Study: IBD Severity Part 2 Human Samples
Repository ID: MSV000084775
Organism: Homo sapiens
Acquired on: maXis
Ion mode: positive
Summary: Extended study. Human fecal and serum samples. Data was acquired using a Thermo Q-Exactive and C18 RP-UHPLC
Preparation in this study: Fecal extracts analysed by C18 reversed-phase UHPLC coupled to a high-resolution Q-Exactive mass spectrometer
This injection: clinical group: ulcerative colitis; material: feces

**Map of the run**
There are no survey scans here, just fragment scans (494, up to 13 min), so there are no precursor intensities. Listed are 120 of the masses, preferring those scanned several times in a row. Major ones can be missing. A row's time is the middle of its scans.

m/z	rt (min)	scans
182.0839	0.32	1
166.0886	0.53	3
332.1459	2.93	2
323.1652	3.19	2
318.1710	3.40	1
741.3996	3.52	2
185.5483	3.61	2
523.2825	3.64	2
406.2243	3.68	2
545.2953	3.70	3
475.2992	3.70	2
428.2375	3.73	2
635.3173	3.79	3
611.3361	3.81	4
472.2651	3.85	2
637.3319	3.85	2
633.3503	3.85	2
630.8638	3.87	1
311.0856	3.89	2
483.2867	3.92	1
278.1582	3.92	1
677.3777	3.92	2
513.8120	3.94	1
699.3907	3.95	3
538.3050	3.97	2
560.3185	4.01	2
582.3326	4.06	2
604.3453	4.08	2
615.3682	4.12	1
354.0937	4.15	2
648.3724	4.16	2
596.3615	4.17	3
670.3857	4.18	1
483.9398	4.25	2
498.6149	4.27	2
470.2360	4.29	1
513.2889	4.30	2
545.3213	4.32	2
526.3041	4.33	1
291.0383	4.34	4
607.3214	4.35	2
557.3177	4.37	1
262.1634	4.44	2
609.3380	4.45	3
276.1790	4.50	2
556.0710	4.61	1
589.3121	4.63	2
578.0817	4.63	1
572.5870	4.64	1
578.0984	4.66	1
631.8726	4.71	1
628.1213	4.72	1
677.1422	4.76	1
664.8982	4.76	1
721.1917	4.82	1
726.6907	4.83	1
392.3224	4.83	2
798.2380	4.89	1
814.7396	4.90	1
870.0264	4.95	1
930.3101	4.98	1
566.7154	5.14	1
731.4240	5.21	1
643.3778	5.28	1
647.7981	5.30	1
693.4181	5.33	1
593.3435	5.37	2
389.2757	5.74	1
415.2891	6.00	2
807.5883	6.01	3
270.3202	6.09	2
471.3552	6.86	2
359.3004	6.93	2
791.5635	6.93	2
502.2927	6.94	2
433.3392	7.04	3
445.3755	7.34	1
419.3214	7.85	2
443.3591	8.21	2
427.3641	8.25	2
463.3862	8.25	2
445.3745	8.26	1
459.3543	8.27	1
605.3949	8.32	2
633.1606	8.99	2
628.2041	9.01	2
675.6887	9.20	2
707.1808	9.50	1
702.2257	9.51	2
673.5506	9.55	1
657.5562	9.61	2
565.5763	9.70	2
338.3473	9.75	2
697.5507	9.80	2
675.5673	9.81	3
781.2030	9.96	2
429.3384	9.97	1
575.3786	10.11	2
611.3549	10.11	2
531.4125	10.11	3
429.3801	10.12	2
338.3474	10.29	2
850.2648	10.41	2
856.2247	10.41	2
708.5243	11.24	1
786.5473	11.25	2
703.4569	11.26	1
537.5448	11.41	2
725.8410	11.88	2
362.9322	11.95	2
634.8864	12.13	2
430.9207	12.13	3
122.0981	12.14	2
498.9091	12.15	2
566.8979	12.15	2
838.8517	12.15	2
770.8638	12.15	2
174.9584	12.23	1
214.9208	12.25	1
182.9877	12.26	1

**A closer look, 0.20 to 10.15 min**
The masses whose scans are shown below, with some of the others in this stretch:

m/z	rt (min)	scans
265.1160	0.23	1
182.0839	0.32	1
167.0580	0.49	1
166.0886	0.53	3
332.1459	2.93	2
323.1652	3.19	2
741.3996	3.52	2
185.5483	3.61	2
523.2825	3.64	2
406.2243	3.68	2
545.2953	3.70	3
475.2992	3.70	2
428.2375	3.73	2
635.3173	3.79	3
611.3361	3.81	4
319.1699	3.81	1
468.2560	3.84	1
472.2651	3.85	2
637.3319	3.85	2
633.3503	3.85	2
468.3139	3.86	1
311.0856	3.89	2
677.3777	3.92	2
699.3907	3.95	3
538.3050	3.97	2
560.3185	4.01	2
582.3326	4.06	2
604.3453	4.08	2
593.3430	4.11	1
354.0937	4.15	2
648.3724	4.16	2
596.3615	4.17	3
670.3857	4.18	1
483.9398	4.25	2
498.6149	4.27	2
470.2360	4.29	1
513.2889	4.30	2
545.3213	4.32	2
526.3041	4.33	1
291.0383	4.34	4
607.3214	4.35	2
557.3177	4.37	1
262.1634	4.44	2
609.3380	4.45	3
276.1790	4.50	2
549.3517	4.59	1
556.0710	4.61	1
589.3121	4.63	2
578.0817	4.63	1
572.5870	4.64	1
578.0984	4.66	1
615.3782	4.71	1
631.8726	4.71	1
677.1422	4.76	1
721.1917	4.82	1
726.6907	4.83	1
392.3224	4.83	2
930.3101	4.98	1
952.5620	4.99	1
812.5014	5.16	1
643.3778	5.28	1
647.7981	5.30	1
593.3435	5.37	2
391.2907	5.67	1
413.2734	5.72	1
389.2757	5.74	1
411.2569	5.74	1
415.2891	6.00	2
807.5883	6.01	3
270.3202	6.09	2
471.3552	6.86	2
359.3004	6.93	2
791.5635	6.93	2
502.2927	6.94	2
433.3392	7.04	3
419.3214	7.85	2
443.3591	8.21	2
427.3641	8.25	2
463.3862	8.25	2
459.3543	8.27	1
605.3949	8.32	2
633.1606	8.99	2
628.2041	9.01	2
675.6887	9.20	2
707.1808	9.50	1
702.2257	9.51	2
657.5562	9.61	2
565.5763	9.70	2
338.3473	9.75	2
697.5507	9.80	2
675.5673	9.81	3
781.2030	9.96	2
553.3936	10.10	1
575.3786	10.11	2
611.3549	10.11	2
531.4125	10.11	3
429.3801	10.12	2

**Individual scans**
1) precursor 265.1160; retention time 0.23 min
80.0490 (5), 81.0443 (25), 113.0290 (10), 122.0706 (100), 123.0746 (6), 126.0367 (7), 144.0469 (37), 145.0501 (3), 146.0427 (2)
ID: Tentative composition C12H17N4OS+. A better scan would help confirm this. Confidence 0.63.
Fragment ions:
- 80.0490 C5H6N+
- 81.0443 C4H5N2+
- 122.0706 C6H8N3+
- 126.0367 C6H8NS+
- 144.0469 C6H10NOS+

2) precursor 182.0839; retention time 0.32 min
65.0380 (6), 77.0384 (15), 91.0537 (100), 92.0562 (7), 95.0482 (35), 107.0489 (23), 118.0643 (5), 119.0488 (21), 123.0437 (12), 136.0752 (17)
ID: [M+H]+ of C9H11NO3; best candidate, uncertain: Tyrosine, NC(Cc1ccc(O)cc1)C(=O)O. Confidence 0.63. Likely class: Carboxylic acids and derivatives.
Candidates for C9H11NO3 [M+H]+, with the chance of each:
- 63% Tyrosine, NC(Cc1ccc(O)cc1)C(=O)O
- 37% something else
Fragment ions:
- 65.0380 C5H5+
- 77.0384 C6H5+
- 91.0537 C7H7+ (loss of C2H5NO3)
- 95.0482 C6H7O+ (loss of C3H5NO2)
- 107.0489 C7H7O+ (loss of C2H5NO2)
- 118.0643 C8H8N+ (loss of CH2O2 + H2O)
- 119.0488 C8H7O+ (loss of CH5NO2)
- 123.0437 C7H7O2+ (loss of C2H5NO)
- 136.0752 C8H10NO+ (loss of CH2O2)

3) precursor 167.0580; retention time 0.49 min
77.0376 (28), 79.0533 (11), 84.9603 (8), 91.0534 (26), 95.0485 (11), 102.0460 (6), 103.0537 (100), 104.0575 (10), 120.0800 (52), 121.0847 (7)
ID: Ion formula C6H7N4O2+; adduct and structure open. Much of the strong signal is not assigned to this ion.

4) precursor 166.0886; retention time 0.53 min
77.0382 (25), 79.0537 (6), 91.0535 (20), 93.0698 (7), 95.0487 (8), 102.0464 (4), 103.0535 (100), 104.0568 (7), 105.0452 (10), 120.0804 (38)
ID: [M+H]+ of C9H11NO2; best candidate, uncertain: Phenylalanine, NC(Cc1ccccc1)C(=O)O. Confidence 0.67.
Candidates for C9H11NO2 [M+H]+, with the chance of each:
- 67% Phenylalanine, NC(Cc1ccccc1)C(=O)O
- 33% something else
Fragment ions:
- 77.0382 C6H5+ (loss of C3H7NO2)
- 79.0537 C6H7+ (loss of C3H5NO2)
- 91.0535 C7H7+ (loss of C2H5NO2)
- 93.0698 C7H9+ (loss of C2H3NO2)
- 95.0487 C6H7O+ (loss of C3H5NO)
- 103.0535 C8H7+ (loss of CH5NO2)
- 120.0804 C8H10N+ (loss of CH2O2)

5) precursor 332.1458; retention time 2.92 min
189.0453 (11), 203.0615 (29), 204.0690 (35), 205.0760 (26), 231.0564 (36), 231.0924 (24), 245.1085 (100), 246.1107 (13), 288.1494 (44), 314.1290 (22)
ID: Likely formula C17H18FN3O3 ([M+H]+, ion C17H19FN3O3+). Confidence 0.80.
Fragment ions:
- 189.0453 C10H6FN2O+
- 231.0564 C12H8FN2O2+
- 288.1494 C16H19FN3O+ (loss of CO2)
- 314.1290 C17H17FN3O2+ (loss of H2O)

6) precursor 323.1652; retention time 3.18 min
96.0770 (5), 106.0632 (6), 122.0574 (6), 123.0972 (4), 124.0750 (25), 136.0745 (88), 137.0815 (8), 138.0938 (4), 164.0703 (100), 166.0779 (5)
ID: Tentative composition C16H23N2O5+. A better scan would help confirm this. Confidence 0.87.
Fragment ions:
- 106.0632 C7H8N+
- 136.0745 C8H10NO+
- 137.0815 C5H13O4+
- 164.0703 C9H10NO2+

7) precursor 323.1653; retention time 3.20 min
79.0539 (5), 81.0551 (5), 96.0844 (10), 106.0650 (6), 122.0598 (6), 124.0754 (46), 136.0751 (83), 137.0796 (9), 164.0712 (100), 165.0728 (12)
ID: Tentative composition C16H23N2O5+. A better scan would help confirm this. Confidence 0.79.
Fragment ions:
- 79.0539 C6H7+
- 106.0650 C7H8N+
- 122.0598 C7H8NO+
- 136.0751 C8H10NO+
- 164.0712 C9H10NO2+

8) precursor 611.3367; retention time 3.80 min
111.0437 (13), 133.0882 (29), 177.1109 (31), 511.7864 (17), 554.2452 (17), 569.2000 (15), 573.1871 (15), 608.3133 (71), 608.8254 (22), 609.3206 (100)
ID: Tentative composition C33H45N4O7+. The selected precursor is its M+2 isotope peak. Confidence 0.71.

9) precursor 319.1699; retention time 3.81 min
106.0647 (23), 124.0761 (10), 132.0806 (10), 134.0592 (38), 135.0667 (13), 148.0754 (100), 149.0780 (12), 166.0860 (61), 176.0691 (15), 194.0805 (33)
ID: Likely formula C17H22N2O4 ([M+H]+, ion C17H23N2O4+). Confidence 0.87.
Fragment ions:
- 106.0647 C7H8N+
- 132.0806 C9H10N+
- 134.0592 C8H8NO+
- 148.0754 C9H10NO+
- 176.0691 C10H10NO2+
- 194.0805 C10H12NO3+

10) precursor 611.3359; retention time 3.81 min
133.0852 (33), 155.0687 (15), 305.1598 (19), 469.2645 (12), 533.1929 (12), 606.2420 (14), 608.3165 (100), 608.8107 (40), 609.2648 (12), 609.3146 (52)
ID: Tentative composition C33H45N4O7+. The selected precursor is its M+2 isotope peak.

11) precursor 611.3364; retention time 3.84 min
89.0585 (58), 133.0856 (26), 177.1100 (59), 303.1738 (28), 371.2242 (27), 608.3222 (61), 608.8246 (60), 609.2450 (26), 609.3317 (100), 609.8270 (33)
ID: Tentative composition C33H45N4O7+. The selected precursor is its M+2 isotope peak. Confidence 0.66.

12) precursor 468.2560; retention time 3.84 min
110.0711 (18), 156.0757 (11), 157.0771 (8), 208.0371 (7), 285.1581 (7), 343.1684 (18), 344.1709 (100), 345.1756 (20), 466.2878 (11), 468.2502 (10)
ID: Tentative composition C26H34N3O5+. A better scan would help confirm this. Confidence 0.65.
Fragment ions:
- 110.0711 C5H8N3+
- 156.0757 C6H10N3O2+
- 157.0771 C10H9N2+
- 285.1581 C17H21N2O2+
- 343.1684 C24H23O2+
- 468.2502 precursor

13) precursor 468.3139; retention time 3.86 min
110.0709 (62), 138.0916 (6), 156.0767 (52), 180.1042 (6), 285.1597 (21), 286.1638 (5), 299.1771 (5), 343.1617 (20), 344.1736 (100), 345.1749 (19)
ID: Tentative composition C24H42N3O6+. A better scan would help confirm this. Much of the strong signal is not assigned to this ion.

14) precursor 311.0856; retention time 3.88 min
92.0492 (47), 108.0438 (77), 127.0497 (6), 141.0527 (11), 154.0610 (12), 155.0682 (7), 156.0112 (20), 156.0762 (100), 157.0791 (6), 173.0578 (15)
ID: [M+H]+ of C12H14N4O4S; best candidate, uncertain: Sulfadimethoxine, COc1cc(NS(=O)(=O)c2ccc(N)cc2)nc(OC)n1. A better scan would help confirm this. Confidence 0.65.
Candidates for C12H14N4O4S [M+H]+, with the chance of each:
- 65% Sulfadimethoxine, COc1cc(NS(=O)(=O)c2ccc(N)cc2)nc(OC)n1
- 7% Sulfadoxine, COc1ncnc(NS(=O)(=O)c2ccc(N)cc2)c1OC
- 5% sulphamoprine, COc1cc(OC)nc(NS(=O)(=O)c2ccc(N)cc2)n1
- 23% something else
Fragment ions:
- 92.0492 C6H6N+
- 108.0438 C6H6NO+
- 127.0497 C5H7N2O2+
- 154.0610 C6H8N3O2+
- 156.0112 C6H6NO2S+
- 156.0762 C6H10N3O2+

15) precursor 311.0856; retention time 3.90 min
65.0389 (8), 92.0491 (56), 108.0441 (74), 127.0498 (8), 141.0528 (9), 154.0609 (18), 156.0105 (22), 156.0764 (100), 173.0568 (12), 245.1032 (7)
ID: [M+H]+ of C12H14N4O4S; best candidate, uncertain: Sulfadimethoxine, COc1cc(NS(=O)(=O)c2ccc(N)cc2)nc(OC)n1. A better scan would help confirm this. Confidence 0.63.
Candidates for C12H14N4O4S [M+H]+, with the chance of each:
- 63% Sulfadimethoxine, COc1cc(NS(=O)(=O)c2ccc(N)cc2)nc(OC)n1
- 6% Sulfadoxine, COc1ncnc(NS(=O)(=O)c2ccc(N)cc2)c1OC
- 5% sulphamoprine, COc1cc(OC)nc(NS(=O)(=O)c2ccc(N)cc2)n1
- 26% something else
Fragment ions:
- 65.0389 C5H5+
- 92.0491 C6H6N+
- 108.0441 C6H6NO+
- 127.0498 C5H7N2O2+
- 141.0528 C7H9O3+
- 154.0609 C6H8N3O2+
- 156.0105 C6H6NO2S+
- 156.0764 C6H10N3O2+
- 245.1032 C12H13N4O2+ (loss of H2O2S)

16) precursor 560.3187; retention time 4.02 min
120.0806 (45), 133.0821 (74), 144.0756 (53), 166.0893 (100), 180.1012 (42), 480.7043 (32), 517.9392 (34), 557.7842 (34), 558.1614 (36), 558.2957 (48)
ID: Tentative composition C29H47NNaO8+. Another ion of the same compound would help confirm this.

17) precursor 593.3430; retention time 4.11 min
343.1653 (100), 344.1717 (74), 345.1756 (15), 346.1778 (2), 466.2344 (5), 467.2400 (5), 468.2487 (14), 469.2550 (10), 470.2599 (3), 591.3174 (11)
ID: Tentative composition C33H45N4O6+. A better scan would help confirm this. Confidence 0.69.
Fragment ions:
- 344.1717 C22H22N3O+
- 467.2400 C28H35O6+
- 469.2550 C28H37O6+

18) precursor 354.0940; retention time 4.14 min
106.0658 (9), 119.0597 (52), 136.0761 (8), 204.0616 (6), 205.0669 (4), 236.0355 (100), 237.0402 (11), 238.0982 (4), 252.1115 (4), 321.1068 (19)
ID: Tentative composition C16H15F3N3OS+. A better scan would help confirm this. Confidence 0.59.
Candidates for C16H14F3N3OS [M+H]+, with the chance of each:
- 44% Cc1c(OCC(F)(F)F)ccnc1CSc1nc2ccccc2[nH]1
- 56% something else
Fragment ions:
- 136.0761 C8H10NO+
- 205.0669 C12H13OS+
- 238.0982 C14H12N3O+

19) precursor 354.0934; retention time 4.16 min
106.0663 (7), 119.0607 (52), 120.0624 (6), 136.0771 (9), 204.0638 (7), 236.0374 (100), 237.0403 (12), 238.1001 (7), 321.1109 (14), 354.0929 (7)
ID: [M+H]+ of C16H14F3N3OS; best candidate, uncertain: Cc1c(OCC(F)(F)F)ccnc1CSc1nc2ccccc2[nH]1. A better scan would help confirm this. Confidence 0.55.
Candidates for C16H14F3N3OS [M+H]+, with the chance of each:
- 55% Cc1c(OCC(F)(F)F)ccnc1CSc1nc2ccccc2[nH]1
- 45% something else
Fragment ions:
- 238.1001 C13H14F2NO+

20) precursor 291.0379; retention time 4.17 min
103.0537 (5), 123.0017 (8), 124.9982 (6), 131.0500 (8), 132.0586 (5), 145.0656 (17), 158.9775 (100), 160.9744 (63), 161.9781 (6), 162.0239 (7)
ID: Probably not a sample metabolite as such: calcium adduct ion, CaC7H13N3O7+. Confidence 0.51.

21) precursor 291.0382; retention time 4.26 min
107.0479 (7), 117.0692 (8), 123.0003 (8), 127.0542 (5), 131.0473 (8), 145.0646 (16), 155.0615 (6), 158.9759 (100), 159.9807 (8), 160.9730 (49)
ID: Probably not a sample metabolite as such: calcium adduct ion, CaC7H13N3O7+. Confidence 0.51.

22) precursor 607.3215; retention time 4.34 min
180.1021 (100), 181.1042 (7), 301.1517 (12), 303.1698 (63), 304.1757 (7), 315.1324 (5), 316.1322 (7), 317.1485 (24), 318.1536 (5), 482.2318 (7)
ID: Likely formula C33H42N4O7 ([M+H]+, ion C33H43N4O7+). Confidence 0.86.
Fragment ions:
- 180.1021 C10H14NO2+
- 315.1324 C17H19N2O4+
- 316.1322 C21H18NO2+
- 482.2318 C31H32NO4+

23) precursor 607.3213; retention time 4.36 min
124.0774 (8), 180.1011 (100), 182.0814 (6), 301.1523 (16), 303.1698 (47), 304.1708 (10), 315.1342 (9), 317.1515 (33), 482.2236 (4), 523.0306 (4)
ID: Likely formula C33H42N4O7 ([M+H]+, ion C33H43N4O7+). Confidence 0.87.
Fragment ions:
- 180.1011 C10H14NO2+
- 182.0814 C9H12NO3+
- 482.2236 C26H32N3O6+

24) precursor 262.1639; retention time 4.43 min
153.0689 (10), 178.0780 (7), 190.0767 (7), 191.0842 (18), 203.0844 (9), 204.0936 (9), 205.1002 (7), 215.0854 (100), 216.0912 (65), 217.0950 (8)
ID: Ion formula C19H20N+; adduct and structure open. Much of the strong signal is not assigned to this ion.

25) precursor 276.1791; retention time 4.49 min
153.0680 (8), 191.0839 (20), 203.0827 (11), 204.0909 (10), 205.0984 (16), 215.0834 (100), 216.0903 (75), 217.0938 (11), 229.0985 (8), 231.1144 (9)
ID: Tentative composition C20H22N+. Confidence 0.80.
Fragment ions:
- 153.0680 C12H9+
- 191.0839 C15H11+ (loss of C5H11N)
- 203.0827 C16H11+ (loss of C4H11N)
- 205.0984 C16H13+ (loss of C4H9N)
- 231.1144 C18H15+ (loss of C2H7N)

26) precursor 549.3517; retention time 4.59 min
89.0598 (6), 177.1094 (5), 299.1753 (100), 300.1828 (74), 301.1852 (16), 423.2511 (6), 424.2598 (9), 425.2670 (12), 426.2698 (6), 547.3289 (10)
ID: Likely formula C32H44N4O4 ([M+H]+, ion C32H45N4O4+). A better scan would help confirm this. Confidence 0.71.
Fragment ions:
- 423.2511 C27H35O4+
- 425.2670 C27H37O4+

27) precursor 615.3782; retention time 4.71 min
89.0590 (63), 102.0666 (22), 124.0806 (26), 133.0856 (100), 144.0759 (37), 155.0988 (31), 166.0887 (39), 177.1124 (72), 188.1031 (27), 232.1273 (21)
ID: Likely formula C32H54O11 ([M+H]+, ion C32H55O11+). Confidence 0.85. Likely class: Steroids and steroid derivatives. A better scan would help confirm this.
Fragment ions:
- 89.0590 C4H9O2+
- 133.0856 C6H13O3+

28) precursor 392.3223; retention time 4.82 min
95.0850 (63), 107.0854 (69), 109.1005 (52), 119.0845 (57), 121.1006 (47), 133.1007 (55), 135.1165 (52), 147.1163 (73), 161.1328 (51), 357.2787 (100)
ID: Tentative composition C24H42NO3+. A better scan would help confirm this. Confidence 0.78.
Candidates for C24H41NO3 [M+H]+, with the chance of each:
- 8% CC(CCC(=O)O)C1CCC2C3C(O)CC4CC(N)CCC4(C)C3CCC12C
- 6% CC(CCC(=O)O)C1CCC2C3CCC4CC(N)CCC4(C)C3CC(O)C12C
- 86% something else
Fragment ions:
- 95.0850 C7H11+
- 107.0854 C8H11+
- 109.1005 C8H13+
- 119.0845 C9H11+
- 121.1006 C9H13+
- 133.1007 C10H13+
- 135.1165 C10H15+
- 147.1163 C11H15+
- 161.1328 C12H17+
- 357.2787 C24H37O2+ (loss of H2O + NH3)

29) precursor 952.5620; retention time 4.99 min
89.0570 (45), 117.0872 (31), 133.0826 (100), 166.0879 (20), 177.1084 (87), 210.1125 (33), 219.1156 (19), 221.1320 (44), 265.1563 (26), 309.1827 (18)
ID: Ion formula C52H83KNO12+; adduct and structure open. Another ion of the same compound would help confirm this. Much of the strong signal is not assigned to this ion.

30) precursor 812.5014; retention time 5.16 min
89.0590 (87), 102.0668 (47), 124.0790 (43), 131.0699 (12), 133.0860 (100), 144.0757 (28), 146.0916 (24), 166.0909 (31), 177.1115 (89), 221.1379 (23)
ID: Likely CCCCCCCCCCCCOCCOCCOCCOCCOCCOCCOCCOCCOCCOCCOCCOCCOS(=O)(=O)O or a close isomer (C36H74O16S, [M+NH4]+). Confidence 0.70.
Fragment ions:
- 89.0590 C4H9O2+
- 131.0699 C6H11O3+
- 133.0860 C6H13O3+
- 221.1379 C10H21O5+

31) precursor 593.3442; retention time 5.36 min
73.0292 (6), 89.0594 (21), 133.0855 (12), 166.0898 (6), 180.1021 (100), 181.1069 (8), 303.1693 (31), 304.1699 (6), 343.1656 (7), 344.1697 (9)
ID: [M+H]+ of C33H44N4O6; best candidate, uncertain: Urobilinogen, CCC1=C(C)C(Cc2[nH]c(Cc3[nH]c(CC4NC(=O)C(C)=C4CC)c(C)c3CCC(=O)O)c(CCC(=O)O)c2C)NC1=O. Confidence 0.57.
Candidates for C33H44N4O6 [M+H]+, with the chance of each:
- 57% Urobilinogen, CCC1=C(C)C(Cc2[nH]c(Cc3[nH]c(CC4NC(=O)C(C)=C4CC)c(C)c3CCC(=O)O)c(CCC(=O)O)c2C)NC1=O
- 8% CCC1=C(C)C(Cc2[nH]c(Cc3[nH]c(CC4NC(=O)C(CC)=C4C)c(C)c3CCC(=O)O)c(CCC(=O)O)c2C)NC1=O
- 35% something else
Fragment ions:
- 73.0292 C3H5O2+
- 180.1021 C10H14NO2+

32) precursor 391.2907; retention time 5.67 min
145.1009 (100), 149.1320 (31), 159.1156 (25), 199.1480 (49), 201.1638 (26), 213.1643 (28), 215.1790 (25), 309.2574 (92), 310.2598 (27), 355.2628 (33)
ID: Likely formula C24H38O4 ([M+H]+, ion C24H39O4+). A better scan would help confirm this. Confidence 0.82.
Fragment ions:
- 145.1009 C11H13+
- 149.1320 C11H17+
- 159.1156 C12H15+
- 199.1480 C15H19+
- 201.1638 C15H21+
- 213.1643 C16H21+
- 215.1790 C16H23+
- 309.2574 C23H33+
- 355.2628 C24H35O2+ (loss of 2 H2O)

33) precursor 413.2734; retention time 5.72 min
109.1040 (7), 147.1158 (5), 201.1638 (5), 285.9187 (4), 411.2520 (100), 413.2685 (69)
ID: Appears at about the same time as scan 32, and the two masses fit one molecule, C24H38O4, as [M+H]+ there and [M+Na]+ here. From this scan alone: Tentative composition C26H37O4+. Possibly formed in the source.

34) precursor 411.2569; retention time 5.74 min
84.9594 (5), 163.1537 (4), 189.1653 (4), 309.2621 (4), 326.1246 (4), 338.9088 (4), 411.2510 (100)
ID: Tentative composition C24H36NaO4+. A better scan would help confirm this.

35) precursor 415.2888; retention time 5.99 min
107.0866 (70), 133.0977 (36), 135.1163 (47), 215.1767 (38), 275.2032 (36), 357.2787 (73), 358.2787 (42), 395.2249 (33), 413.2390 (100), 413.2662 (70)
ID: Tentative composition C26H39O4+. Possibly formed in the source.

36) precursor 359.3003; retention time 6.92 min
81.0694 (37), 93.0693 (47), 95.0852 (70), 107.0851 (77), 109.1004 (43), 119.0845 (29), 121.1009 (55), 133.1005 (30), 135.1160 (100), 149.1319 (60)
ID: [M+H-H2O]+ of C24H40O3; best candidate, uncertain: Lithocholic acid, CC(CCC(=O)O)C1CCC2C3CCC4CC(O)CCC4(C)C3CCC12C. Confidence 0.60.
Candidates for C24H40O3 [M+H-H2O]+, with the chance of each:
- 60% Lithocholic acid, CC(CCC(=O)O)C1CCC2C3CCC4CC(O)CCC4(C)C3CCC12C
- 4% CC(CCC(=O)O)C1CCC2C3CCC4CCCC(O)C4(C)C3CCC12C
- 3% 7alpha-Hydroxy-5beta-cholan-24-oic Acid, CC(CCC(=O)O)C1CCC2C3C(O)CC4CCCCC4(C)C3CCC12C
- 33% something else
Fragment ions:
- 81.0694 C6H9+
- 93.0693 C7H9+
- 95.0852 C7H11+
- 107.0851 C8H11+
- 109.1004 C8H13+
- 119.0845 C9H11+
- 121.1009 C9H13+
- 133.1005 C10H13+
- 135.1160 C10H15+
- 149.1319 C11H17+

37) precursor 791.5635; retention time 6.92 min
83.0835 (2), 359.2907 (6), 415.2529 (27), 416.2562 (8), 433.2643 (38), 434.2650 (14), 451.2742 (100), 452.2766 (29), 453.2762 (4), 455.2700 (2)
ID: Ion formula C48H80KO6+; adduct and structure open. Another ion of the same compound would help confirm this. Much of the strong signal is not assigned to this ion.

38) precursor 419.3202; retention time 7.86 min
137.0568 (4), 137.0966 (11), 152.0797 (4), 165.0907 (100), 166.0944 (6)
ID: Likely formula C26H42O4 ([M+H]+, ion C26H43O4+). Confidence 0.76.
Candidates for C26H42O4 [M+H]+, with the chance of each:
- 50% 11'-Carboxy-alpha-chromanol, Cc1c(C)c2c(c(C)c1O)CCC(C)(CCCC(C)CCCC(C)CCC(=O)O)O2
- 3% CCCCCCOCCCCCCC(=O)C1(C)CCc2c(C)c(O)c(C)c(C)c2O1
- 47% something else
Fragment ions:
- 137.0966 C9H13O+
- 165.0907 C10H13O2+

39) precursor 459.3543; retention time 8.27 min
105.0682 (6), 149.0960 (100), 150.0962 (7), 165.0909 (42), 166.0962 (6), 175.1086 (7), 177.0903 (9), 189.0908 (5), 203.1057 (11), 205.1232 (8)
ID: Likely formula C29H46O4 ([M+H]+, ion C29H47O4+). A better scan would help confirm this. Confidence 0.71.
Candidates for C29H46O4 [M+H]+, with the chance of each:
- 10% CC(=CCCC(C)CCCC(C)CCCC1(C)CCc2c(C)c(O)c(C)c(C)c2O1)C(=O)O (in silico)
- 7% Cc1c(C)c2c(c(C=O)c1O)CCC(C)(C(=O)CCC(C)CCCC(C)CCCC(C)C)O2
- 83% something else
Fragment ions:
- 105.0682 C8H9+
- 149.0960 C10H13O+
- 165.0909 C10H13O2+
- 177.0903 C11H13O2+
- 189.0908 C12H13O2+
- 203.1057 C13H15O2+
- 205.1232 C13H17O2+

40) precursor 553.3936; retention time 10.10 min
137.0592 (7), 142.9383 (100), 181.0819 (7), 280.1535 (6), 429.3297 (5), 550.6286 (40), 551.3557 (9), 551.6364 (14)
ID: Ion formula C33H54NaO5+; adduct and structure open. Another ion of the same compound would help confirm this. Much of the strong signal is not assigned to this ion.

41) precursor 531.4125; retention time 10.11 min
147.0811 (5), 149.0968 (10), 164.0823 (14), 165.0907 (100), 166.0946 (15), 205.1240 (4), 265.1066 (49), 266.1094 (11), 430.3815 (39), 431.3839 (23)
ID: Likely vitamin e succinate, Cc1c(C)c2c(c(C)c1OC(=O)CCC(=O)O)CCC(C)(CCCC(C)CCCC(C)CCCC(C)C)O2 or a close isomer (C33H54O5, [M+H]+). Confidence 0.89. Likely class: Prenol lipids.
Fragment ions:
- 147.0811 C10H11O+
- 149.0968 C10H13O+
- 165.0907 C10H13O2+
- 265.1066 C14H17O5+
- 431.3839 C29H51O2+

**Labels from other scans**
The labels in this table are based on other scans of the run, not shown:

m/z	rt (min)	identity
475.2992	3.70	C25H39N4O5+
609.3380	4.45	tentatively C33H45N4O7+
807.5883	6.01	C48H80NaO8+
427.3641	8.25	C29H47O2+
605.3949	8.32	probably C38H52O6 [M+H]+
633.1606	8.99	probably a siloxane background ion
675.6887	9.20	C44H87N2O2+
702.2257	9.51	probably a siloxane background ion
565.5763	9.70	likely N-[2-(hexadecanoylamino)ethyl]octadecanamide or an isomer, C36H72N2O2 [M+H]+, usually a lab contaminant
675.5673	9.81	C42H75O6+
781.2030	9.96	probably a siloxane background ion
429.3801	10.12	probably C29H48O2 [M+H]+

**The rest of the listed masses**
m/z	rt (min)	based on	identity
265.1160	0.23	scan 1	tentatively C12H17N4OS+
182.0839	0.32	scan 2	tentatively Tyrosine, C9H11NO3 [M+H]+
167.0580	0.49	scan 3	probably C6H7N4O2+ (the spectrum may be mixed)
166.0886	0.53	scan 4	tentatively Phenylalanine, C9H11NO2 [M+H]+
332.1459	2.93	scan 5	probably C17H18FN3O3 [M+H]+
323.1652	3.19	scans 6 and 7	tentatively C16H23N2O5+
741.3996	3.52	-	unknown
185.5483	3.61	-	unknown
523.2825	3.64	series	likely an ethoxylated polymer, one of a series with steps of C2H4O
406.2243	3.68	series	likely an ethoxylated polymer, one of a series with steps of C2H4O
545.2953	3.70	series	likely an ethoxylated polymer, one of a series with steps of C2H4O
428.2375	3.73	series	likely an ethoxylated polymer, one of a series with steps of C2H4O
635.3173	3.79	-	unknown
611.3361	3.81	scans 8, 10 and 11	perhaps an isotope peak of C33H45N4O7+, in a PEG-type series, so probably a contaminant
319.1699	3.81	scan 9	probably C17H22N2O4 [M+H]+
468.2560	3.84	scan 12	tentatively C26H34N3O5+
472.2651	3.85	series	likely an ethoxylated polymer, one of a series with steps of C2H4O
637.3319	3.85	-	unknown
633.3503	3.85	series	likely an ethoxylated polymer, one of a series with steps of C2H4O
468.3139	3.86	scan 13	tentatively C24H42N3O6+ (the spectrum may be mixed)
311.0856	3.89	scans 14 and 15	tentatively Sulfadimethoxine, C12H14N4O4S [M+H]+, often an added standard
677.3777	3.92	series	likely an ethoxylated polymer, one of a series with steps of C2H4O
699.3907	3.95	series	likely an ethoxylated polymer, one of a series with steps of C2H4O
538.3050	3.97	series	likely an ethoxylated polymer, one of a series with steps of C2H4O
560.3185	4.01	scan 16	tentatively C29H47NNaO8+, in a PEG-type series, so probably a contaminant
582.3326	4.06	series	likely an ethoxylated polymer, one of a series with steps of C2H4O
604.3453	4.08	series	likely an ethoxylated polymer, one of a series with steps of C2H4O
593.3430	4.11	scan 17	tentatively C33H45N4O6+
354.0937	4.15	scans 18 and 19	tentatively Cc1c(OCC(F)(F)F)ccnc1CSc1nc2ccccc2[nH]1, C16H14F3N3OS [M+H]+
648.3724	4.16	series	likely an ethoxylated polymer, one of a series with steps of C2H4O
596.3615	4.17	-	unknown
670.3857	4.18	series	likely an ethoxylated polymer, one of a series with steps of C2H4O
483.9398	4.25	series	likely an ethoxylated polymer, one of a series with steps of C2H4O
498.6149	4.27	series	likely an ethoxylated polymer, one of a series with steps of C2H4O
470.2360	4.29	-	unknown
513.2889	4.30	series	likely an ethoxylated polymer, one of a series with steps of C2H4O
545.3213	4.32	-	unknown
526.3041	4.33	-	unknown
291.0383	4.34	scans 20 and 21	probably a calcium adduct ion
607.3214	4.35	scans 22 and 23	probably C33H42N4O7 [M+H]+
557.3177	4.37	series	likely an ethoxylated polymer, one of a series with steps of C2H4O
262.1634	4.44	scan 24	probably C19H20N+ (the spectrum may be mixed)
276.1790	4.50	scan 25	tentatively C20H22N+
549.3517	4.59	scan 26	probably C32H44N4O4 [M+H]+
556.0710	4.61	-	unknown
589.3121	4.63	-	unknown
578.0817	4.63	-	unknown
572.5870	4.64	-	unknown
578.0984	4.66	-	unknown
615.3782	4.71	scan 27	probably C32H54O11 [M+H]+
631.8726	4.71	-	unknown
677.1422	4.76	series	likely an ethoxylated polymer, one of a series with steps of C2H4O
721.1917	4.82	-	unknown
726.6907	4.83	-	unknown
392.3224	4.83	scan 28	tentatively C24H42NO3+
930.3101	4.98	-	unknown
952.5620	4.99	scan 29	probably C52H83KNO12+ (the spectrum may be mixed)
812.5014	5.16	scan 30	likely CCCCCCCCCCCCOCCOCCOCCOCCOCCOCCOCCOCCOCCOCCOCCOCCOS(=O)(=O)O or an isomer, C36H74O16S [M+NH4]+, usually a lab contaminant
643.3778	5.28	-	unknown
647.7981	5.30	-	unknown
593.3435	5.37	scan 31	tentatively Urobilinogen, C33H44N4O6 [M+H]+
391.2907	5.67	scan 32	probably C24H38O4 [M+H]+
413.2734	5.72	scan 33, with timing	tentatively C26H37O4+, though it may just be [M+Na]+ of the molecule that gives 391.2907 (C24H38O4)
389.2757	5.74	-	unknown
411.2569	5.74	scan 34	tentatively C24H36NaO4+
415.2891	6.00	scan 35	tentatively C26H39O4+
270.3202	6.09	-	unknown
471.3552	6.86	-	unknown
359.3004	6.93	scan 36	tentatively Lithocholic acid, C24H40O3 [M+H-H2O]+
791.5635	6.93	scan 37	probably C48H80KO6+ (the spectrum may be mixed)
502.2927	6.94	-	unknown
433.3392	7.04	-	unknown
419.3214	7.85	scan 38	probably C26H42O4 [M+H]+
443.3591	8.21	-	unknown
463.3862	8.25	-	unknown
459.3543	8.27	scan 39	probably C29H46O4 [M+H]+
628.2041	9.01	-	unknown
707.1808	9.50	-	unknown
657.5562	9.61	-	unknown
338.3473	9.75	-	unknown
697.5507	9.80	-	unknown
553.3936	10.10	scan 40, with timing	probably [M+Na]+ of the molecule that gives 531.4125 (likely vitamin e succinate or an isomer)
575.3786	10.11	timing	probably [M+2Na-H]+ of the molecule that gives 531.4125 (likely vitamin e succinate or an isomer)
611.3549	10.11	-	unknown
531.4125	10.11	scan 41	likely vitamin e succinate or an isomer, C33H54O5 [M+H]+

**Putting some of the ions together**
- At 10.11 min, 3 masses probably come from one molecule, likely vitamin e succinate or an isomer (C33H54O5): 531.4125 [M+H]+, 553.3936 [M+Na]+ and 575.3786 [M+2Na-H]+.